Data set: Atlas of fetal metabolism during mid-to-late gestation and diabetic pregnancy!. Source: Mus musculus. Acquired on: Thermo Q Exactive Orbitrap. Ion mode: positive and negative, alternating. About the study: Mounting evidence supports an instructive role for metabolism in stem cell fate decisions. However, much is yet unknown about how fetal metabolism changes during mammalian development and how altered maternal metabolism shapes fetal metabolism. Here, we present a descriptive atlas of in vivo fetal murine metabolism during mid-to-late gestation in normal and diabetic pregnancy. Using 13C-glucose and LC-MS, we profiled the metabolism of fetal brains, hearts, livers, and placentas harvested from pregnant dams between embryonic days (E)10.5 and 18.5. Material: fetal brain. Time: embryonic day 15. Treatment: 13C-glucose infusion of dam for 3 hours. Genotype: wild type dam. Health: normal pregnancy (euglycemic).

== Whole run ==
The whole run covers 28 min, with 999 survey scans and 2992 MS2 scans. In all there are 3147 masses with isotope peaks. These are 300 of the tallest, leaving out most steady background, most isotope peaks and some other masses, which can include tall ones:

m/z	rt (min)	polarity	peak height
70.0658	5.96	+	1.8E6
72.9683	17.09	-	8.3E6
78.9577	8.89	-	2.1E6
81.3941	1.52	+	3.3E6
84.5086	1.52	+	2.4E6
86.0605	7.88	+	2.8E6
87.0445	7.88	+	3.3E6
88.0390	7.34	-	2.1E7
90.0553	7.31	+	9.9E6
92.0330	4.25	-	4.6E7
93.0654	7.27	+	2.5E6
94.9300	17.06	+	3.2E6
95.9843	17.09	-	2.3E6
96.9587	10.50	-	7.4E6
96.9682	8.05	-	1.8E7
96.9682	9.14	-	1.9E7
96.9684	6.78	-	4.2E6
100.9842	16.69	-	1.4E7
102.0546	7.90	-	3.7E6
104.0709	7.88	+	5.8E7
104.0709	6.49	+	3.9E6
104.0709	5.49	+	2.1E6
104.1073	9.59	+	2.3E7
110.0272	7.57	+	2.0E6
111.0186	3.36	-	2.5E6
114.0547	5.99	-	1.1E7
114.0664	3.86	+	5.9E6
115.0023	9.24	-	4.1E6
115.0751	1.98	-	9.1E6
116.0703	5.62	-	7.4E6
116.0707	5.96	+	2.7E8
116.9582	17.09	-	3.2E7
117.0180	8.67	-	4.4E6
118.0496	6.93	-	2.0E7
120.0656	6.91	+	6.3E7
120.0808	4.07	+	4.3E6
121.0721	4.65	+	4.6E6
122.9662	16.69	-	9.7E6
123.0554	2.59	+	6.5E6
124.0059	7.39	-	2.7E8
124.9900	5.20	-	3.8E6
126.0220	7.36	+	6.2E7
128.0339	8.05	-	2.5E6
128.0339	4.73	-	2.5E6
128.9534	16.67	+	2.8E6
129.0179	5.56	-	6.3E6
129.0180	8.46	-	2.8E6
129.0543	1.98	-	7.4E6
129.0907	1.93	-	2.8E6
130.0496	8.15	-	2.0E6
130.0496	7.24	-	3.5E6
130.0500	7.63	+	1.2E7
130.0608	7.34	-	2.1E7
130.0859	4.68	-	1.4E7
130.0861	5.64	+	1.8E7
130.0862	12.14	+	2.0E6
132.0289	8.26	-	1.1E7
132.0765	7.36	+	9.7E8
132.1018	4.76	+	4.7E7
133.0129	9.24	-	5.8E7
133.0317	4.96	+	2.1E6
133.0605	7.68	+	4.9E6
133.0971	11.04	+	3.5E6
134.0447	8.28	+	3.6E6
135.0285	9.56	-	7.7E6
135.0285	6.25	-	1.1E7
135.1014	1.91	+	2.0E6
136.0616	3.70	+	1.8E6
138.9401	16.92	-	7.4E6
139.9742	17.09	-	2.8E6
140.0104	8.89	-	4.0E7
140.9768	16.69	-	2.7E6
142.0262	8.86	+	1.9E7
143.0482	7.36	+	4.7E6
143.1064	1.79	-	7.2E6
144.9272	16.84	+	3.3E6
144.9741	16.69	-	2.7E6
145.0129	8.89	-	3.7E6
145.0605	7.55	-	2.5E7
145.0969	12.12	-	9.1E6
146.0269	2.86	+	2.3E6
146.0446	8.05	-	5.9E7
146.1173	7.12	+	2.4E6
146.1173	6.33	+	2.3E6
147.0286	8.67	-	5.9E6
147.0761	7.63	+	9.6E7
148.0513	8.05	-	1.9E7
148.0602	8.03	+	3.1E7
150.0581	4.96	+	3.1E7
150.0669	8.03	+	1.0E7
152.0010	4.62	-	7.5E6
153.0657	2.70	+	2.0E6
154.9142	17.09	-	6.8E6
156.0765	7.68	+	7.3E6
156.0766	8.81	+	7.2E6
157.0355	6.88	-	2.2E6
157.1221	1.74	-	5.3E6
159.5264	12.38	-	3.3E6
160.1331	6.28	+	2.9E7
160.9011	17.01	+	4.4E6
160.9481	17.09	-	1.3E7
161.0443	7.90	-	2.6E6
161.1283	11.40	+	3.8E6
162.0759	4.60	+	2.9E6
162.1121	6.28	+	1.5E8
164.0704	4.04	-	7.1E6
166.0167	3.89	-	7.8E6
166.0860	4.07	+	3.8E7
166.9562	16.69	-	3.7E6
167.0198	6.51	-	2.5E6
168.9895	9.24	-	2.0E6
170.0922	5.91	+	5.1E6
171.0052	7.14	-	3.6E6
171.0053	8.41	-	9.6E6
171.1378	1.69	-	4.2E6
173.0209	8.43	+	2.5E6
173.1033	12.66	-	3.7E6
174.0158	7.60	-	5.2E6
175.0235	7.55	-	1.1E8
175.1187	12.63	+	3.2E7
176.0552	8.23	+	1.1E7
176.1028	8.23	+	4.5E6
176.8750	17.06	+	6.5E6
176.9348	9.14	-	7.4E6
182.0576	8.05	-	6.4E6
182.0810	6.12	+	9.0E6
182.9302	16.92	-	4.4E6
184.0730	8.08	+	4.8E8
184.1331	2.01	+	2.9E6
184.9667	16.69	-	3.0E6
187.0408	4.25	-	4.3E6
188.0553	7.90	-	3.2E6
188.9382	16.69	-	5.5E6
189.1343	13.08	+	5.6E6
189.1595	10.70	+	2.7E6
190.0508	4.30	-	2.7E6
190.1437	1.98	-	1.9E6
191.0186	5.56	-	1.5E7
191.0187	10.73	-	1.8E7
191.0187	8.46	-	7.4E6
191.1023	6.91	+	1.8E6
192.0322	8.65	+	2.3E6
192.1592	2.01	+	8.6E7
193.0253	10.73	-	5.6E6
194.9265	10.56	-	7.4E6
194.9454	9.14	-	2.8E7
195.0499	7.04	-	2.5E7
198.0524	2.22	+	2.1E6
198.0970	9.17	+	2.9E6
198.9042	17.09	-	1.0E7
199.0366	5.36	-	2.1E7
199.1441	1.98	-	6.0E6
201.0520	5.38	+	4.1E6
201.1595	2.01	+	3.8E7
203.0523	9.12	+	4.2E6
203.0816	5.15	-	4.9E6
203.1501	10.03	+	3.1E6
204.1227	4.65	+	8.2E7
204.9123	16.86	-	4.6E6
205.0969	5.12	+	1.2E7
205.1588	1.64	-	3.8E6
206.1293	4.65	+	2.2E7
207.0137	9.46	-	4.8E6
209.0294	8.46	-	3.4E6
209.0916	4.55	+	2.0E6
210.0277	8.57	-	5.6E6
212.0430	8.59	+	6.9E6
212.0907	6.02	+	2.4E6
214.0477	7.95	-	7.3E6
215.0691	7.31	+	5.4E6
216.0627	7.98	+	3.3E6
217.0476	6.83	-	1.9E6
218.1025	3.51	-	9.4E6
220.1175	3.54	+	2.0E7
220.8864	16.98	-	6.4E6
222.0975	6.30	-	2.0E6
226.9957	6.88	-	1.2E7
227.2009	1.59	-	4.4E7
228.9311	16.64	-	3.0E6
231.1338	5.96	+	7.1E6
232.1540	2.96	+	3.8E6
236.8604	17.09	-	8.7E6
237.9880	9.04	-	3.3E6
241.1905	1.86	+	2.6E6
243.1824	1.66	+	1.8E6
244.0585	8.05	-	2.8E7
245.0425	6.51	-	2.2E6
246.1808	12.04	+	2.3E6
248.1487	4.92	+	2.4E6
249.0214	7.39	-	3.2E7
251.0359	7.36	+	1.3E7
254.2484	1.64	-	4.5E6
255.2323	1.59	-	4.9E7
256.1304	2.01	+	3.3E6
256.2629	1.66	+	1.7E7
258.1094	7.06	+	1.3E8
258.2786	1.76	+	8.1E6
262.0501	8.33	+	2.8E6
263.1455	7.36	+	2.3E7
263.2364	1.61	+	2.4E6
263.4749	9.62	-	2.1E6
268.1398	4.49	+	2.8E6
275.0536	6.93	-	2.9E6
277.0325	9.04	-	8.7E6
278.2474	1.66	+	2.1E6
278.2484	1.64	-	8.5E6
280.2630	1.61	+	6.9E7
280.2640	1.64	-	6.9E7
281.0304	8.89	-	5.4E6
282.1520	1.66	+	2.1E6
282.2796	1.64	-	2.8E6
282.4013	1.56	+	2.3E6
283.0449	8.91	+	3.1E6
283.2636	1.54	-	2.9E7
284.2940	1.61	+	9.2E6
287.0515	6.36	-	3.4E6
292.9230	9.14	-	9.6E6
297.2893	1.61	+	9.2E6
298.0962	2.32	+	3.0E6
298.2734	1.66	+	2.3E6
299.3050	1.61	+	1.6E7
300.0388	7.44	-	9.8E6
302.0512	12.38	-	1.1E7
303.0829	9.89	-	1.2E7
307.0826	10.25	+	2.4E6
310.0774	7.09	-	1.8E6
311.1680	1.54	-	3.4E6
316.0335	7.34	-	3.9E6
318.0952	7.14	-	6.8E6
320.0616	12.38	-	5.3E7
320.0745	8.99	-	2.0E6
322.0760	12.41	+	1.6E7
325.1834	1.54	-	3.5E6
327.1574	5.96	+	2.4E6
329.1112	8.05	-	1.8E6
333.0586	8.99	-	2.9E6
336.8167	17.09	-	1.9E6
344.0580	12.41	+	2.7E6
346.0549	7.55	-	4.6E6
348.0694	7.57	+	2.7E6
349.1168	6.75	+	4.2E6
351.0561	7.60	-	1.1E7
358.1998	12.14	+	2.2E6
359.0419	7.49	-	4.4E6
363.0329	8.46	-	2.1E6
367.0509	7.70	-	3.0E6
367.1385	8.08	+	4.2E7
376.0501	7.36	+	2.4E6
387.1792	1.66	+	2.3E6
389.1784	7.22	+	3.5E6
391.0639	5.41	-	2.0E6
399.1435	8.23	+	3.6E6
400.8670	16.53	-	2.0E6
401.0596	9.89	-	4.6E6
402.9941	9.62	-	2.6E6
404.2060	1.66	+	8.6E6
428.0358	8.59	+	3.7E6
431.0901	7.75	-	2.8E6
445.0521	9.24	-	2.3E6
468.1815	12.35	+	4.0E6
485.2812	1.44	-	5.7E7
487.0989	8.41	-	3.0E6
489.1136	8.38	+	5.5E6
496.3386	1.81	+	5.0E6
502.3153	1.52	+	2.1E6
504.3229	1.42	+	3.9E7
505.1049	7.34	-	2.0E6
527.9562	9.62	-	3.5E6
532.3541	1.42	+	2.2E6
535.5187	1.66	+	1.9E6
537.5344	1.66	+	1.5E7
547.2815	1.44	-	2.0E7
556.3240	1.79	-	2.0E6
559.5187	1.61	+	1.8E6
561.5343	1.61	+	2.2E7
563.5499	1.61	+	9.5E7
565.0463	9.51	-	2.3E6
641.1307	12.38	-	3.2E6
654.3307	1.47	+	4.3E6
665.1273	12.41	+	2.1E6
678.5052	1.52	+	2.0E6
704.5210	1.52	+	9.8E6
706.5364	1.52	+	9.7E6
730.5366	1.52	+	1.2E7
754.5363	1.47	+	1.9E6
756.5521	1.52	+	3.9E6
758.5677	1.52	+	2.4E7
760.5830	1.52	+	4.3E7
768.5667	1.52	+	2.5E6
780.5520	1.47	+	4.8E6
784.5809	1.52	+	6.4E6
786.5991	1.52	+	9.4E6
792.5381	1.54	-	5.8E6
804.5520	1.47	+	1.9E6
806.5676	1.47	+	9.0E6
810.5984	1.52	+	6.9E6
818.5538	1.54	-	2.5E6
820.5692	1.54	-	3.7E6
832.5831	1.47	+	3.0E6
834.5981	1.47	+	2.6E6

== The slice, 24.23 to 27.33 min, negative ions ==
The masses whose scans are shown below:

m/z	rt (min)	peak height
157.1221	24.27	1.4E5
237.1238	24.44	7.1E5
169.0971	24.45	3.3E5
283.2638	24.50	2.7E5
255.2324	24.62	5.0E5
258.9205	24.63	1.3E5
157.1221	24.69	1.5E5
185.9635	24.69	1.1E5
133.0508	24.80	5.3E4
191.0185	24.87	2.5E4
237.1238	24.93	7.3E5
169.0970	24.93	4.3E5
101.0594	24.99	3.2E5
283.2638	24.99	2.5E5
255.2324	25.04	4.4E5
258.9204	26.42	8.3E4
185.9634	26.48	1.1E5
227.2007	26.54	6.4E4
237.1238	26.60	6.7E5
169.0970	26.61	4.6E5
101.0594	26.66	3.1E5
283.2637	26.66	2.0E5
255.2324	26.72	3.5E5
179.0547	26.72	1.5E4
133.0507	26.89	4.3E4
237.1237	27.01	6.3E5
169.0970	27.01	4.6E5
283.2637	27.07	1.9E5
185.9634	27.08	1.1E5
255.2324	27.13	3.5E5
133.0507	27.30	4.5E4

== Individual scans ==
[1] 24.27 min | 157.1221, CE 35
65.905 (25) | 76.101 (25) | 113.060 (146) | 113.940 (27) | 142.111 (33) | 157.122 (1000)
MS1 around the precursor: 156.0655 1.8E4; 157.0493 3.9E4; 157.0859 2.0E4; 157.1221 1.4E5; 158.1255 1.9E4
Ion formula probably C9H17O2-. A better scan would help confirm this.

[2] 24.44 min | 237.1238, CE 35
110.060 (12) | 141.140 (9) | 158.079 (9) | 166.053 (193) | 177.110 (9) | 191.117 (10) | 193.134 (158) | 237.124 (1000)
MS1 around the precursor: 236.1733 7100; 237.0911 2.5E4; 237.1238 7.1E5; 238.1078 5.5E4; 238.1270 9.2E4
Ion formula probably C12H17N2O3-. A better scan would help confirm this.

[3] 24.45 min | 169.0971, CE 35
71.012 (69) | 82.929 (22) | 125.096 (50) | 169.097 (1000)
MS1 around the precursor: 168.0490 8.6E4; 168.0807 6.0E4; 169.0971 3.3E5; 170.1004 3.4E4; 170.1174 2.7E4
Ion formula C8H13N2O2-; adduct and structure open. A better scan would help confirm this.

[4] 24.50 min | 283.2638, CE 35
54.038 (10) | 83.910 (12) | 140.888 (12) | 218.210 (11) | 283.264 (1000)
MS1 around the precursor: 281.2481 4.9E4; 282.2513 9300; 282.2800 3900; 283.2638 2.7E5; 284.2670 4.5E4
Ion formula C18H35O2-; adduct and structure open.

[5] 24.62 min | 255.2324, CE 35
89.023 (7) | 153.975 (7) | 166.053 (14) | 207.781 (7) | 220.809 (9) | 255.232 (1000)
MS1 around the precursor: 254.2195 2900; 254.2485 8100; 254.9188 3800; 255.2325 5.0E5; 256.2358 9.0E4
Ion formula probably C16H31O2-.

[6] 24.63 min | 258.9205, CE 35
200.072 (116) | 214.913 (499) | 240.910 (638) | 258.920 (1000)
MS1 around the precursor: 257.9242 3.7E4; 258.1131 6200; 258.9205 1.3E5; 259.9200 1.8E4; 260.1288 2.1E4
Likely inorganic or metal-containing ion. Estimated probability 0.80.

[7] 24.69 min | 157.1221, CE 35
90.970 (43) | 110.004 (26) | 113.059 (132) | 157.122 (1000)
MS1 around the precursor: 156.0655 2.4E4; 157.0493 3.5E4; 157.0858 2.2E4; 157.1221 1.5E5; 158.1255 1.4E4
Ion formula C9H17O2-; adduct and structure open. A better scan would help confirm this.

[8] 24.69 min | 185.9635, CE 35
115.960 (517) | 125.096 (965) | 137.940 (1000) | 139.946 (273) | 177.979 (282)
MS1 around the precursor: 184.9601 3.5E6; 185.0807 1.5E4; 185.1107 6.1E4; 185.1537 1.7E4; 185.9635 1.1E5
Likely inorganic or metal-containing ion. Estimated probability 0.65.

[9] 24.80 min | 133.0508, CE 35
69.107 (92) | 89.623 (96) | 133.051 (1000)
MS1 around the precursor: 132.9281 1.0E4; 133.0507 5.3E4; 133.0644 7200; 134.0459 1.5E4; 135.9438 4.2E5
Ion formula probably C5H9O4-. A better scan would help confirm this.

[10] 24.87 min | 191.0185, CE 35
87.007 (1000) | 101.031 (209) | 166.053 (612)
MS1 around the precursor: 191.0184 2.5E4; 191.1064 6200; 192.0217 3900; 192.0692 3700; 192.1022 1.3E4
Ion formula C6H7O7-; adduct and structure open. A better scan would help confirm this.

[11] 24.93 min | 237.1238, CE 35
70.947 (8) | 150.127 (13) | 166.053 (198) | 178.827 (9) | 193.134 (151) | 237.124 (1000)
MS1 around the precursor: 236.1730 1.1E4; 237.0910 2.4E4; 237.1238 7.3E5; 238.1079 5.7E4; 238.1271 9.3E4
Ion formula probably C12H17N2O3-.

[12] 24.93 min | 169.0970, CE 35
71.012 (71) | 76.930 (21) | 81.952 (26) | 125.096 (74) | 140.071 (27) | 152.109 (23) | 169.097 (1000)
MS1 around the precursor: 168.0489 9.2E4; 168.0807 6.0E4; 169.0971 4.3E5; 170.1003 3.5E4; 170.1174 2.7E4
Ion formula probably C8H13N2O2-. The call may need more than this one scan.

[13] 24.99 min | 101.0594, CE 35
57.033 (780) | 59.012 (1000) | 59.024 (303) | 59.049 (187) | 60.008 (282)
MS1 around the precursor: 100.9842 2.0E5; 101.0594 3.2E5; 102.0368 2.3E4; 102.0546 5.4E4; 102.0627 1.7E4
Precursor loses C2H2O to 59.049, C3H6 to 59.012. No formula scored well. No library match.

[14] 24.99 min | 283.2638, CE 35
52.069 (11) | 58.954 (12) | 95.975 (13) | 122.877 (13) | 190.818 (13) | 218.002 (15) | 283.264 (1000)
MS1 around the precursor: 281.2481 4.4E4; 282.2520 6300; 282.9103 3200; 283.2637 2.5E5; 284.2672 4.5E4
Ion formula probably C18H35O2-.

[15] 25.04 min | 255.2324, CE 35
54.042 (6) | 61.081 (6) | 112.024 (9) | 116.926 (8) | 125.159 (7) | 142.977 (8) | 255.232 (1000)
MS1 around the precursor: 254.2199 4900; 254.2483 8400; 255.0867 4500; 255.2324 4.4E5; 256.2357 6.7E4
Ion formula probably C16H31O2-.

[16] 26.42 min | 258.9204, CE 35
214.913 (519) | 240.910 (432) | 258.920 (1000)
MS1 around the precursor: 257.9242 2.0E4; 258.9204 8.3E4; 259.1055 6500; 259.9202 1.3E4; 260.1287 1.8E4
Likely inorganic or metal-containing ion. Estimated probability 0.80.

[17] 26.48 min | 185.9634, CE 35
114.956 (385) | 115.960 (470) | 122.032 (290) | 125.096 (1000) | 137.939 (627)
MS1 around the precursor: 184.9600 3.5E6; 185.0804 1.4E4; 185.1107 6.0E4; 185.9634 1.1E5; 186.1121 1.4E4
Likely inorganic or metal-containing ion. Estimated probability 0.80.

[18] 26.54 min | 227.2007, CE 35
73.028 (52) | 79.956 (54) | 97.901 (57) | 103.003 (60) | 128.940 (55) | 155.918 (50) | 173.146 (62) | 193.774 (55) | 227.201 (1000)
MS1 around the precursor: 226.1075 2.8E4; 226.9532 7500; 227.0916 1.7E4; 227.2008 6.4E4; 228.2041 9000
Ion formula probably C14H27O2-. A better scan would help confirm this.

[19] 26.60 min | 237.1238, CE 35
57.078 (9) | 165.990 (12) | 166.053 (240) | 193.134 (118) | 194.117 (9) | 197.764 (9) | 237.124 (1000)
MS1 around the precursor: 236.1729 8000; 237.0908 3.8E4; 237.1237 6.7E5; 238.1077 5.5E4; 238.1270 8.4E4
Ion formula probably C12H17N2O3-. A better scan would help confirm this.

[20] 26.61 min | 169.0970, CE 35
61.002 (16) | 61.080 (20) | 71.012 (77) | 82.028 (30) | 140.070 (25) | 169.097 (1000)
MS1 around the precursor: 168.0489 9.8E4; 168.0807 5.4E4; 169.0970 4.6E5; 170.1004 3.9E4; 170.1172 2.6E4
Ion formula C8H13N2O2-; adduct and structure open. A better scan would help confirm this.

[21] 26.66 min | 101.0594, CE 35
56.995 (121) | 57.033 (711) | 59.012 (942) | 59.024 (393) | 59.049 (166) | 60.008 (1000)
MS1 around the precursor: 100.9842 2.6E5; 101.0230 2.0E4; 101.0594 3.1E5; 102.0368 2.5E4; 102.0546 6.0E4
Precursor loses C3H6 to 59.012. No formula scored well. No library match. The spectrum may be mixed.

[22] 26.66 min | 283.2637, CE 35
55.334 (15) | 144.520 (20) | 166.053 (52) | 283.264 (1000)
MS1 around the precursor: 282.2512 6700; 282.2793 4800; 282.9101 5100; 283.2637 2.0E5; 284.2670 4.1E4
Ion formula C18H35O2-; adduct and structure open. A better scan would help confirm this.

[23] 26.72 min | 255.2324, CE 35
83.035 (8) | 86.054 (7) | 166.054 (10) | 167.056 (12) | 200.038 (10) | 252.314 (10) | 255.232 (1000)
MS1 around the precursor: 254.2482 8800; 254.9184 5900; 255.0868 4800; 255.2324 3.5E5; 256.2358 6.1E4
Ion formula probably C16H31O2-.

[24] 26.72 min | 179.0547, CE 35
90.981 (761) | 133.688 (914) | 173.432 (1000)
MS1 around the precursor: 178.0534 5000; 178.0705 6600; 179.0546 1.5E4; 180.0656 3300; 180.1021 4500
Ion formula probably C6H11O6-. This ion alone may not settle the call. Some main peaks are unassigned, so the spectrum may be mixed.

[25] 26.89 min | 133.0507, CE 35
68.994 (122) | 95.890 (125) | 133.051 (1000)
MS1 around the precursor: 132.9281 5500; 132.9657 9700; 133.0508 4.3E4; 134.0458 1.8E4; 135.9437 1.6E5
Ion formula probably C5H9O4-. A better scan would help confirm this.

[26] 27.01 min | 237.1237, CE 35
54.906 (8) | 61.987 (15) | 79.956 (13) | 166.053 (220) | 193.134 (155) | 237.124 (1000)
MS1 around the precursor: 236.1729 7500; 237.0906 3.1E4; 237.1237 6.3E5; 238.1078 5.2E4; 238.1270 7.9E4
Ion formula probably C12H17N2O3-. A better scan would help confirm this.

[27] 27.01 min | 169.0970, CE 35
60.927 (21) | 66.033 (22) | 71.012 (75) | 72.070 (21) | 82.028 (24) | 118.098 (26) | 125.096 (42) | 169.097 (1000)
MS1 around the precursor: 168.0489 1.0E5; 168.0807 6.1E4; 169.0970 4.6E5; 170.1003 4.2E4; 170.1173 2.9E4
Ion formula probably C8H13N2O2-. The call may need more than this one scan.

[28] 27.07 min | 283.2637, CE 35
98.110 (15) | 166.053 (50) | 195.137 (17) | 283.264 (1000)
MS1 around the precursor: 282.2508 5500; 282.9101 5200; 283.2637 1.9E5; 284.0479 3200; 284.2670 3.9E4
Ion formula probably C18H35O2-.

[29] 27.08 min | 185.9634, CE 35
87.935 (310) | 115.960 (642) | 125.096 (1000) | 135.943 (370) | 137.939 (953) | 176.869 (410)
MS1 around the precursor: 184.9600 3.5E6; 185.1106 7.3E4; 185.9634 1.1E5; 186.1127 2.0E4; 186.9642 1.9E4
Likely inorganic or metal-containing ion. A better scan would help confirm this. Estimated probability 0.78.

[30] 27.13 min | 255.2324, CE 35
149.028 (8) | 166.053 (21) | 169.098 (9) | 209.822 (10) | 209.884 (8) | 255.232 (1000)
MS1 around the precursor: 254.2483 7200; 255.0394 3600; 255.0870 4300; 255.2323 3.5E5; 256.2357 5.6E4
Ion formula probably C16H31O2-.

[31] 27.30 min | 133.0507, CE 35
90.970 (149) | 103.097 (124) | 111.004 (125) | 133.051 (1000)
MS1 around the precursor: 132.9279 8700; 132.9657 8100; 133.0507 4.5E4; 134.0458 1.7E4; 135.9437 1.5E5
Ion formula probably C5H9O4-.

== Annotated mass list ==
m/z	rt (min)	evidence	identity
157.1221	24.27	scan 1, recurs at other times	tentatively C9H17O2- (perhaps background, or a peak's tail)
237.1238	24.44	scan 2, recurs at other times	tentatively C12H17N2O3- (perhaps background, or a peak's tail)
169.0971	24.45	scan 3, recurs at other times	probably C8H13N2O2- (perhaps background, or a peak's tail)
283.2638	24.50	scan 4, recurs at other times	probably C18H35O2- (perhaps background, or a peak's tail)
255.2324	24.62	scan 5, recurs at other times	tentatively C16H31O2- (perhaps background, or a peak's tail)
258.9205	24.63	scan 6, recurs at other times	probably an inorganic or metal-containing ion (perhaps background, or a peak's tail)
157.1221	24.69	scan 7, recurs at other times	probably C9H17O2- (perhaps background, or a peak's tail)
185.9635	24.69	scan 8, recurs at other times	probably an inorganic or metal-containing ion (perhaps background, or a peak's tail)
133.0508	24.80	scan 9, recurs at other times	tentatively C5H9O4- (perhaps background, or a peak's tail)
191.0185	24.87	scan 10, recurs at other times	probably C6H7O7- (perhaps background, or a peak's tail)
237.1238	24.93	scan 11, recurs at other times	tentatively C12H17N2O3- (perhaps background, or a peak's tail)
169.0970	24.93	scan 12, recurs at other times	tentatively C8H13N2O2- (perhaps background, or a peak's tail)
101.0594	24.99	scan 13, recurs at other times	no label (perhaps background, or a peak's tail)
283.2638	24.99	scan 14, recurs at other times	tentatively C18H35O2- (perhaps background, or a peak's tail)
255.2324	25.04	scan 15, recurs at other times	tentatively C16H31O2- (perhaps background, or a peak's tail)
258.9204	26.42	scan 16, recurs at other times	probably an inorganic or metal-containing ion (perhaps background, or a peak's tail)
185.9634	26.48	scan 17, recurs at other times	probably an inorganic or metal-containing ion (perhaps background, or a peak's tail)
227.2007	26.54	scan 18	tentatively C14H27O2-
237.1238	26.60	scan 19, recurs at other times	tentatively C12H17N2O3- (perhaps background, or a peak's tail)
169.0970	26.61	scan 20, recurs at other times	probably C8H13N2O2- (perhaps background, or a peak's tail)
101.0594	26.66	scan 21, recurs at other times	no label (perhaps background, or a peak's tail)
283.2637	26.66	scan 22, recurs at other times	probably C18H35O2- (perhaps background, or a peak's tail)
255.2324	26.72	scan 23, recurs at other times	tentatively C16H31O2- (perhaps background, or a peak's tail)
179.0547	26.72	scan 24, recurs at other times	tentatively C6H11O6- (the spectrum may be mixed) (perhaps background, or a peak's tail)
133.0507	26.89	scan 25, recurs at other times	tentatively C5H9O4- (perhaps background, or a peak's tail)
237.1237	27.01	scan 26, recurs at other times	tentatively C12H17N2O3- (perhaps background, or a peak's tail)
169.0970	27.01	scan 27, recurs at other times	tentatively C8H13N2O2- (perhaps background, or a peak's tail)
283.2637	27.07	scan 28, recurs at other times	tentatively C18H35O2- (perhaps background, or a peak's tail)
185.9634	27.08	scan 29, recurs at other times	probably an inorganic or metal-containing ion (perhaps background, or a peak's tail)
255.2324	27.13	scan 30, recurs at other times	tentatively C16H31O2- (perhaps background, or a peak's tail)
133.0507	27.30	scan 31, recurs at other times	tentatively C5H9O4- (perhaps background, or a peak's tail)